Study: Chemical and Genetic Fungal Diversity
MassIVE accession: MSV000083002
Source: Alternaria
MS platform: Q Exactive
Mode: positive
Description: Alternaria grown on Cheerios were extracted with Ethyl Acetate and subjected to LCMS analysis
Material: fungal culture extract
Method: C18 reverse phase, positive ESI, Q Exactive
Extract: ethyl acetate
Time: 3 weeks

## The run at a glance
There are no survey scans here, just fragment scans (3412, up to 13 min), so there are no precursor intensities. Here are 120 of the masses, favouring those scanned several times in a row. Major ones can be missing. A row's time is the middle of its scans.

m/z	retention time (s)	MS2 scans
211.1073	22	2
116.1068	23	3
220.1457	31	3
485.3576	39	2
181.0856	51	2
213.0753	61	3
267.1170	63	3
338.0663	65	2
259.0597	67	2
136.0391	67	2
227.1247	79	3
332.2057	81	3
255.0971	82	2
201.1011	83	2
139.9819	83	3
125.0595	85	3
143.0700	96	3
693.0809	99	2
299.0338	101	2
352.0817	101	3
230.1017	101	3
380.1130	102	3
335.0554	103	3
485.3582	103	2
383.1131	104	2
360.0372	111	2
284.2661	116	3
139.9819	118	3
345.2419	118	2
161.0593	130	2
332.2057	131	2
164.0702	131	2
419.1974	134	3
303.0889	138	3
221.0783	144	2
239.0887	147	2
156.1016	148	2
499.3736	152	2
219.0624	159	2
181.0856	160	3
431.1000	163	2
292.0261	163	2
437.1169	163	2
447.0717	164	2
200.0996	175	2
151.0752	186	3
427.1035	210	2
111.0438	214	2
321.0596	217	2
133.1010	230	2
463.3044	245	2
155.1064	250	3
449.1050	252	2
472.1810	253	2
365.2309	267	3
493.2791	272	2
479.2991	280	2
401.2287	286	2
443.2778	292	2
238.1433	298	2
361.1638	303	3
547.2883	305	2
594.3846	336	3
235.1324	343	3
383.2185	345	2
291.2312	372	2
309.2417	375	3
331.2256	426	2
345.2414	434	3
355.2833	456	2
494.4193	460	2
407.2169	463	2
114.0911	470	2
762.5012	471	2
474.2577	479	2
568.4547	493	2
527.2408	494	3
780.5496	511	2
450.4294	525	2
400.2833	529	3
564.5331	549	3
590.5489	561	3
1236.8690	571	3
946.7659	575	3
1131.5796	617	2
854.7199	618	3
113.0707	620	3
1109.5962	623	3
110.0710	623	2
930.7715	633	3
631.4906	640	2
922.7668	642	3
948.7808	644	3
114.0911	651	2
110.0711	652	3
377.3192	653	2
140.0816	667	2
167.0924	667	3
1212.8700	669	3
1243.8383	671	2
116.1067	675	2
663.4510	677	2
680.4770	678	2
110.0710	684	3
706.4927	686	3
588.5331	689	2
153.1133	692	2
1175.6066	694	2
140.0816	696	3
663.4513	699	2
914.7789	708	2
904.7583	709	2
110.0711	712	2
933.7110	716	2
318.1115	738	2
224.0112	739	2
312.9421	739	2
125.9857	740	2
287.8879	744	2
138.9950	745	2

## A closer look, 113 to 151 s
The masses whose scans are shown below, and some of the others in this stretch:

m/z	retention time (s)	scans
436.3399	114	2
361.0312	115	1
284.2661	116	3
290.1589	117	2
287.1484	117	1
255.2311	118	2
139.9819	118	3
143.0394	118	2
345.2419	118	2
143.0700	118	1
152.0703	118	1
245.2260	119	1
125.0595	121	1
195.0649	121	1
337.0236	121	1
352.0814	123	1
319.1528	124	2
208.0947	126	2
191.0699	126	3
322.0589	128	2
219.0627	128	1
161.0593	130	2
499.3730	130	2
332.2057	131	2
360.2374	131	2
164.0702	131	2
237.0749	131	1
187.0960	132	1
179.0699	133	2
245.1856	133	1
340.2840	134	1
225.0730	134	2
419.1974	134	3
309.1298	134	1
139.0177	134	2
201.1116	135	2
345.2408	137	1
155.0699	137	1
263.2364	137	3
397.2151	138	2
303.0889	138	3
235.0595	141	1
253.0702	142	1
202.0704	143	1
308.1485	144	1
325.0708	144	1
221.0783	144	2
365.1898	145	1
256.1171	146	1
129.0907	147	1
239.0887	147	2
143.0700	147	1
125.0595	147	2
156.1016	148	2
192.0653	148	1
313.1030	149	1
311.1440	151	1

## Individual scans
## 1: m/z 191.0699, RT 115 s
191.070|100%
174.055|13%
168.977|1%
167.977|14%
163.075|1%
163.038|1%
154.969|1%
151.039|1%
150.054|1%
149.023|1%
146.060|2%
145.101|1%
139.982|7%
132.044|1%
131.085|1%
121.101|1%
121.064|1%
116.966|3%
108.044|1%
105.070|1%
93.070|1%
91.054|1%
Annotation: Tentative composition C11H11O3+. This scan alone may not settle the call.

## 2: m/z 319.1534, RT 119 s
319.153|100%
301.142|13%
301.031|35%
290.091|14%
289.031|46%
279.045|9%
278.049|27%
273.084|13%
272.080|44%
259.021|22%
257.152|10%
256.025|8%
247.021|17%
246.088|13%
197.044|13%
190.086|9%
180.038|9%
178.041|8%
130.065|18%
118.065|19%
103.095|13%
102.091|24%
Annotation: The ion is C18H23O5+. This scan alone may not settle the call. Some main peaks are unassigned, so the spectrum may be mixed.

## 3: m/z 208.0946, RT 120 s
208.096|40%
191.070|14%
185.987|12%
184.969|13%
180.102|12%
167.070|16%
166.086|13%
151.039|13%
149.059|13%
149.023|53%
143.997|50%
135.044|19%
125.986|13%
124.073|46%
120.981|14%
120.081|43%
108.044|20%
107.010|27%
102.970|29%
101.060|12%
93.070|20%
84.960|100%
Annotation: Tentative composition C9H15NNaO3+. The call may need more than this one scan.

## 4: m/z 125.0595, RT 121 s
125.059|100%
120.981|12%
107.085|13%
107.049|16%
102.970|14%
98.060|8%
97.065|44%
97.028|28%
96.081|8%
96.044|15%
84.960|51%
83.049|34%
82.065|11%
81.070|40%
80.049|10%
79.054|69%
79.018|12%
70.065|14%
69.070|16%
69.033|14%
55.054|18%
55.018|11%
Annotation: Precursor loses CO to 97.065, C2H2O to 83.049, CO2 to 81.070, CH2O2 to 79.054. Fragments with one fitting formula: 107.049 C7H7O+, 97.065 C6H9O+, 97.028 C5H5O2+, 96.044 C5H6NO+, 83.049 C5H7O+, 81.070 C6H9+, 80.049 C5H6N+, 79.054 C6H7+, 79.018 C5H3O+, 69.070 C5H9+, 69.033 C4H5O+, 55.054 C4H7+, 55.018 C3H3O+.

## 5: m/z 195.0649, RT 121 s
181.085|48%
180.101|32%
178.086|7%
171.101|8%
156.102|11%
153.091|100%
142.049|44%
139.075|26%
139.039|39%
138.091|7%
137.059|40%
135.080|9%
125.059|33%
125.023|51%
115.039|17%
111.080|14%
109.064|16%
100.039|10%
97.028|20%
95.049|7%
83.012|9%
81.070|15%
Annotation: Ion C10H11O4+, likely [M+H]+ of C10H10O4; structure open.
Peak formulas, by exact mass: m/z 81.070 C6H9+ | m/z 83.012 C4H3O2+ | m/z 95.049 C6H7O+ | m/z 97.028 C5H5O2+ (loss of C5H6O2) | m/z 109.064 C7H9O+ (loss of C3H2O3) | m/z 111.080 C7H11O+ (loss of C3O3) | m/z 115.039 C5H7O3+ (loss of C5H4O) | m/z 125.023 C6H5O3+ (loss of C4H6O) | m/z 125.059 C7H9O2+ (loss of C3H2O2) | m/z 137.059 C8H9O2+ (loss of C2H2O2) | m/z 139.039 C7H7O3+ (loss of C3H4O) | m/z 139.075 C8H11O2+ (loss of C2O2)

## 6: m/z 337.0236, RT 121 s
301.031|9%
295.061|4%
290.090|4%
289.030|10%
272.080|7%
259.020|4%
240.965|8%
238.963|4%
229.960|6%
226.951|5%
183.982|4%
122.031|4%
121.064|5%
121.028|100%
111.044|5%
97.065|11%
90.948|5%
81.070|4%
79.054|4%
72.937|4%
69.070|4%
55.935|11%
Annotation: Reads as iron adduct ion (FeC13H15NO6+). This scan alone may not settle the call.

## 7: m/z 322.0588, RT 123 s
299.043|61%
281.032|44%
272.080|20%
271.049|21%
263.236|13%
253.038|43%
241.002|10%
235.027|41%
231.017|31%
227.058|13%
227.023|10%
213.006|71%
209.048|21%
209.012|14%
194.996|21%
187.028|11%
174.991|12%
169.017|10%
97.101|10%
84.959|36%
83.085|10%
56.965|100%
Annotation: Reads as calcium adduct ion (CaC13H16NO6+).

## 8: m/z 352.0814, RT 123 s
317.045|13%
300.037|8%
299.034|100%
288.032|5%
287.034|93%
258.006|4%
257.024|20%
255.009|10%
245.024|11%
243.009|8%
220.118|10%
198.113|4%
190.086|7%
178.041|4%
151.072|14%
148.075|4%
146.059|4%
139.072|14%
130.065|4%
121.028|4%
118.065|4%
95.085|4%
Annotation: Tentatively CC(=O)Nc1ccc(C(O)C(CO)NC(=O)C(Cl)Cl)cc1 (C13H16Cl2N2O4, [M+NH4]+). Class: Benzene and substituted derivatives.
Peak formulas, by exact mass: m/z 118.065 C8H8N+ | m/z 146.059 C9H8NO+ | m/z 190.086 C11H12NO2+ | m/z 198.113 C10H16NO3+ | m/z 243.009 C10H9Cl2N2O+ | m/z 245.024 C10H11Cl2N2O+ | m/z 255.009 C11H9Cl2N2O+ | m/z 257.024 C11H11Cl2N2O+ | m/z 287.034 C12H13Cl2N2O2+ | m/z 299.034 C13H13Cl2N2O2+ (loss of 2 H2O + NH3) | m/z 317.045 C13H15Cl2N2O3+ (loss of H2O + NH3)
Ranked candidates for C13H16Cl2N2O4 [M+NH4]+: CC(=O)Nc1ccc(C(O)C(CO)NC(=O)C(Cl)Cl)cc1, p=64% | CC(=O)Nc1cccc(C(O)C(CO)NC(=O)C(Cl)Cl)c1 (in silico), p=3% | other, p=33%

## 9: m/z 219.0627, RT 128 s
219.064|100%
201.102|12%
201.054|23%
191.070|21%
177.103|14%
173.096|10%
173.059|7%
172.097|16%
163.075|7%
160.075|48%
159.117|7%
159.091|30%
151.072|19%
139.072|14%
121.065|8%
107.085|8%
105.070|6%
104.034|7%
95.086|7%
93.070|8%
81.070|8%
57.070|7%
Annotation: Fragments with one fitting formula: 121.065 C8H9O+, 107.085 C8H11+, 105.070 C8H9+, 104.034 C3H6NO3+, 95.086 C7H11+, 93.070 C7H9+, 81.070 C6H9+, 57.070 C4H9+.

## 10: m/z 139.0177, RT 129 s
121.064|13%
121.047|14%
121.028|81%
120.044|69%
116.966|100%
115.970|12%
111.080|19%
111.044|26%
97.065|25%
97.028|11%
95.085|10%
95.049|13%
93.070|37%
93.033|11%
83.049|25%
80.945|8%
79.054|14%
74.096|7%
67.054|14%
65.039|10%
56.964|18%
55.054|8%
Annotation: Fragments with one fitting formula: 65.039 C5H5+.

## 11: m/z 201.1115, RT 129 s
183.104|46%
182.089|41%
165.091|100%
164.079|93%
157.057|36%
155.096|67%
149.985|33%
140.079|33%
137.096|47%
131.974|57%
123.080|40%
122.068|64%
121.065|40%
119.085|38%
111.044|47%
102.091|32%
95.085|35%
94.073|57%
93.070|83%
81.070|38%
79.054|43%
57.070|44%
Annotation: Ion C10H17O4+, likely [M+H]+ of C10H16O4; structure open.

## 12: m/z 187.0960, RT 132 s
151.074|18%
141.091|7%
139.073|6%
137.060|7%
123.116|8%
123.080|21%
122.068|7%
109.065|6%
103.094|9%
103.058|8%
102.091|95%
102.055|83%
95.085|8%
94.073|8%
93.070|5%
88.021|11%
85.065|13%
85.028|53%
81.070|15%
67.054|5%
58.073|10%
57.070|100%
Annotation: Tentative composition C9H15O4+.

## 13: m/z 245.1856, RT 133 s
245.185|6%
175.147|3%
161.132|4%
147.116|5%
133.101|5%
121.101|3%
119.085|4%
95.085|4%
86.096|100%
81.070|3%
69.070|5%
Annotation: [M+H]+ of C12H24N2O3; probably H-Leu-Ile-OH, CCC(C)C(NC(=O)C(N)CC(C)C)C(=O)O or a near isomer. Class: Carboxylic acids and derivatives.
Peak formulas, by exact mass: m/z 69.070 C5H9+ | m/z 86.096 C5H12N+ | m/z 119.085 C9H11+ | m/z 133.101 C10H13+ | m/z 147.116 C11H15+ | m/z 245.185 C12H25N2O3+ precursor
Ranked candidates for C12H24N2O3 [M+H]+: H-Leu-Ile-OH, CCC(C)C(NC(=O)C(N)CC(C)C)C(=O)O, p=10% | Leucylleucine, CC(C)CC(N)C(=O)NC(CC(C)C)C(=O)O, p=5% | H-Ile-Leu-OH, CCC(C)C(N)C(=O)NC(CC(C)C)C(=O)O, p=5% | Isoleucylisoleucine, CCC(C)C(N)C(=O)NC(C(=O)O)C(C)CC, p=4% | other, p=76%

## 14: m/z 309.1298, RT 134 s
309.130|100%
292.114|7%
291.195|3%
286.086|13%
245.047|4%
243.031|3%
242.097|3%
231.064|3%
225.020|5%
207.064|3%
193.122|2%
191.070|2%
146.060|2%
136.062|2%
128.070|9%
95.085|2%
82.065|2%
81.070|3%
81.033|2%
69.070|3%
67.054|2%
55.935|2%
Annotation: The ion is C14H22NaO6+. This scan alone may not settle the call.

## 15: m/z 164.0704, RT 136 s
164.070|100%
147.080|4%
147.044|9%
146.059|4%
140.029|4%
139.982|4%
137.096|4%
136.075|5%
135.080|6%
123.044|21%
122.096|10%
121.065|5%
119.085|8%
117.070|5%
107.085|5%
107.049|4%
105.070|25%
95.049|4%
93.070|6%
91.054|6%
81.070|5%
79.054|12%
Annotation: Tentative composition C9H10NO2+.
Peak formulas, by exact mass: m/z 79.054 C6H7+ (loss of C3H3NO2) | m/z 81.070 C6H9+ (loss of C3HNO2) | m/z 91.054 C7H7+ (loss of C2H3NO2) | m/z 93.070 C7H9+ (loss of C2HNO2) | m/z 95.049 C6H7O+ (loss of C3H3NO) | m/z 105.070 C8H9+ (loss of CHNO2) | m/z 107.049 C7H7O+ (loss of C2H3NO) | m/z 121.065 C8H9O+ (loss of HNCO) | m/z 123.044 C7H7O2+ (loss of C2H3N) | m/z 136.075 C8H10NO+ (loss of CO) | m/z 146.059 C9H8NO+ (loss of H2O) | m/z 147.044 C9H7O2+ (loss of NH3) | m/z 164.070 C9H10NO2+ precursor

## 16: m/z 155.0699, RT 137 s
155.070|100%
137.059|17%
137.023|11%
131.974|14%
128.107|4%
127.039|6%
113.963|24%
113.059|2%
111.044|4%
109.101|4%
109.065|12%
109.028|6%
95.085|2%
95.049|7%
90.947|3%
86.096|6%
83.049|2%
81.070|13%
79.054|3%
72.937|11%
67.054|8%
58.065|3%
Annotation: Precursor loses H2O to 137.059, CH2O2 to 109.065, C2H4O2 to 95.049, C2H2O3 to 81.070. Fragments with one fitting formula: 137.059 C8H9O2+, 127.039 C6H7O3+, 113.059 C6H9O2+, 111.044 C6H7O2+, 109.065 C7H9O+, 109.028 C6H5O2+, 95.085 C7H11+, 95.049 C6H7O+, 83.049 C5H7O+, 81.070 C6H9+, 79.054 C6H7+, 67.054 C5H7+.

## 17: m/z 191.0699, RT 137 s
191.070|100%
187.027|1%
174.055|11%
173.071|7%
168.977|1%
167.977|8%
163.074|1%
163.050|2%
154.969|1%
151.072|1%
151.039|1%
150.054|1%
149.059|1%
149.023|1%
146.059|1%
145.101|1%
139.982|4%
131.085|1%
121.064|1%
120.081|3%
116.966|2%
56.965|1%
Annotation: Fragments with one fitting formula: 150.054 C8H8NO2+, 131.085 C10H11+.

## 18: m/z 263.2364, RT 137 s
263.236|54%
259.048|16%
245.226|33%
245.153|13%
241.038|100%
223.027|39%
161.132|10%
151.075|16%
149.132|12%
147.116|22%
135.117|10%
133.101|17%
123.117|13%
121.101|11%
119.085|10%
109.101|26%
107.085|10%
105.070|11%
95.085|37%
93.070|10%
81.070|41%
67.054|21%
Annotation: The ion is C18H31O+.
Peak formulas, by exact mass: m/z 67.054 C5H7+ | m/z 81.070 C6H9+ | m/z 93.070 C7H9+ | m/z 95.085 C7H11+ | m/z 105.070 C8H9+ | m/z 107.085 C8H11+ | m/z 109.101 C8H13+ | m/z 119.085 C9H11+ | m/z 123.117 C9H15+ | m/z 133.101 C10H13+ | m/z 135.117 C10H15+ | m/z 147.116 C11H15+ | m/z 149.132 C11H17+ | m/z 161.132 C12H17+ | m/z 245.226 C18H29+ (loss of H2O) | m/z 263.236 C18H31O+ precursor

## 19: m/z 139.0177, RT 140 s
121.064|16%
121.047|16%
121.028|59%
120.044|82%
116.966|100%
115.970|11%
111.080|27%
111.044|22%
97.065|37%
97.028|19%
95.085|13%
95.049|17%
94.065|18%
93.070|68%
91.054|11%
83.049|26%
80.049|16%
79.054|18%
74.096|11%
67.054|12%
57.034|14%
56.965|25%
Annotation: Fragments with one fitting formula: 57.034 C3H5O+.

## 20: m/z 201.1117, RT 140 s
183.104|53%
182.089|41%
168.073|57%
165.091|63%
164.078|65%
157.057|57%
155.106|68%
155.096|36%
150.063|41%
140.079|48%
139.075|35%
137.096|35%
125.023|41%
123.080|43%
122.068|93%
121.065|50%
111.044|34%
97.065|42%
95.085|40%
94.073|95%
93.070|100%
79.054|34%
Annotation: Ion C10H17O4+, likely [M+H]+ of C10H16O4; structure open.

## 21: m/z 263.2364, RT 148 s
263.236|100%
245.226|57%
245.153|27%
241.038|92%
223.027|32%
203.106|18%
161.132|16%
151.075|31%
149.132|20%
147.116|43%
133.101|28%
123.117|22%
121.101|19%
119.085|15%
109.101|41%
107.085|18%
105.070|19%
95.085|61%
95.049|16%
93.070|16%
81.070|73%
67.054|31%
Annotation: Precursor loses H2O to 245.226. Fragments with one fitting formula: 161.132 C12H17+, 149.132 C11H17+, 147.116 C11H15+, 133.101 C10H13+, 123.117 C9H15+, 119.085 C9H11+, 109.101 C8H13+, 107.085 C8H11+, 105.070 C8H9+, 95.085 C7H11+, 95.049 C6H7O+, 93.070 C7H9+, 81.070 C6H9+, 67.054 C5H7+.

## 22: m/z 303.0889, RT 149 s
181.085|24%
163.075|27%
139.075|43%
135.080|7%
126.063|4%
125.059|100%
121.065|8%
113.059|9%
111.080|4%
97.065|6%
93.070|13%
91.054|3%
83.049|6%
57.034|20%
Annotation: Ranked ion formulas (unconfirmed): C13H19O6S+ 0.72. If right, neutral C13H18O6S, [M+H]+. If C13H19O6S+: assigned product ions: 181.085 C10H13O3+, 163.075 C10H11O2+, 139.075 C8H11O2+, 135.080 C9H11O+, 125.059 C7H9O2+, 121.065 C8H9O+, 113.059 C6H9O2+, 111.080 C7H11O+, 97.065 C6H9O+, 93.070 C7H9+, 83.049 C5H7O+, 57.034 C3H5O+.

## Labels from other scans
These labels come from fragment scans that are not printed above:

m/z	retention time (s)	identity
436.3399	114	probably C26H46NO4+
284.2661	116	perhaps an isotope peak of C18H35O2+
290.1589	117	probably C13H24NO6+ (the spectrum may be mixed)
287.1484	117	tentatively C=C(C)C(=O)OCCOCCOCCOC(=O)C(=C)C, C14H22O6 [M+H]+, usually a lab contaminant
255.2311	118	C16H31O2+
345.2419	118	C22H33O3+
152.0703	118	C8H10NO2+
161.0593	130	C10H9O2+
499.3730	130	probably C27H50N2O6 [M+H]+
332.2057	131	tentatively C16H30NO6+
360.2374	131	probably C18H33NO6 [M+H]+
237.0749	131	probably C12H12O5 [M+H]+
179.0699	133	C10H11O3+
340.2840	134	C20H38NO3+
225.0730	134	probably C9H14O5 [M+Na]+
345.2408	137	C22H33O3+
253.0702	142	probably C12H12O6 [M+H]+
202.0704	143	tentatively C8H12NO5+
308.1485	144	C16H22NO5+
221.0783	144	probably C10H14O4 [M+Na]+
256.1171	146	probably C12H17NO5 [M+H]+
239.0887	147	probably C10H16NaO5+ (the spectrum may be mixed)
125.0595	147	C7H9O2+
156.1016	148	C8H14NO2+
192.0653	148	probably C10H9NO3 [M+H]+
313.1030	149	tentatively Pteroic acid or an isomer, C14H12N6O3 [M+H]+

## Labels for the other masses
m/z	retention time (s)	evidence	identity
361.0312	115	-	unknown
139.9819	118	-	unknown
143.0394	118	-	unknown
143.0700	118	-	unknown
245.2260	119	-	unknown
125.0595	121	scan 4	unknown
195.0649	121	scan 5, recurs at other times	probably C10H10O4 [M+H]+ (perhaps background, or a peak's tail)
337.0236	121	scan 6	probably an iron adduct ion
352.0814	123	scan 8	tentatively CC(=O)Nc1ccc(C(O)C(CO)NC(=O)C(Cl)Cl)cc1, C13H16Cl2N2O4 [M+NH4]+
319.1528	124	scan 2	probably C18H23O5+ (the spectrum may be mixed)
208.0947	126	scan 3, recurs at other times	tentatively C9H15NNaO3+ (perhaps background, or a peak's tail)
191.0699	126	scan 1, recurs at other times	tentatively C11H11O3+ (perhaps background, or a peak's tail)
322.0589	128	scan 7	probably a calcium adduct ion
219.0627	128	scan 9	unknown
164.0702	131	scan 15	tentatively C9H10NO2+
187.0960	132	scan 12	tentatively C9H15O4+
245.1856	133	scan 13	likely H-Leu-Ile-OH or an isomer, C12H24N2O3 [M+H]+
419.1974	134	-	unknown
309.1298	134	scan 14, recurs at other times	probably C14H22NaO6+ (perhaps background, or a peak's tail)
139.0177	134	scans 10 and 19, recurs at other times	unknown (perhaps background, or a peak's tail)
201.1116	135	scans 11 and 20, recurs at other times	probably C10H16O4 [M+H]+ (perhaps background, or a peak's tail)
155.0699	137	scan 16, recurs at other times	unknown (perhaps background, or a peak's tail)
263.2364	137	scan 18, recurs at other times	C18H31O+ (perhaps background, or a peak's tail)
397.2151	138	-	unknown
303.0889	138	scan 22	unknown
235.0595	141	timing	probably [M+H-H2O]+ of the molecule that gives 253.0702 (C12H12O6)
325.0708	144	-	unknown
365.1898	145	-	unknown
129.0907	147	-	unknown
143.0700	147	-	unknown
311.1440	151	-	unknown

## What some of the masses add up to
- At 142 s, 2 masses probably come from one molecule, C12H12O6: 253.0702 [M+H]+ and 235.0595 [M+H-H2O]+.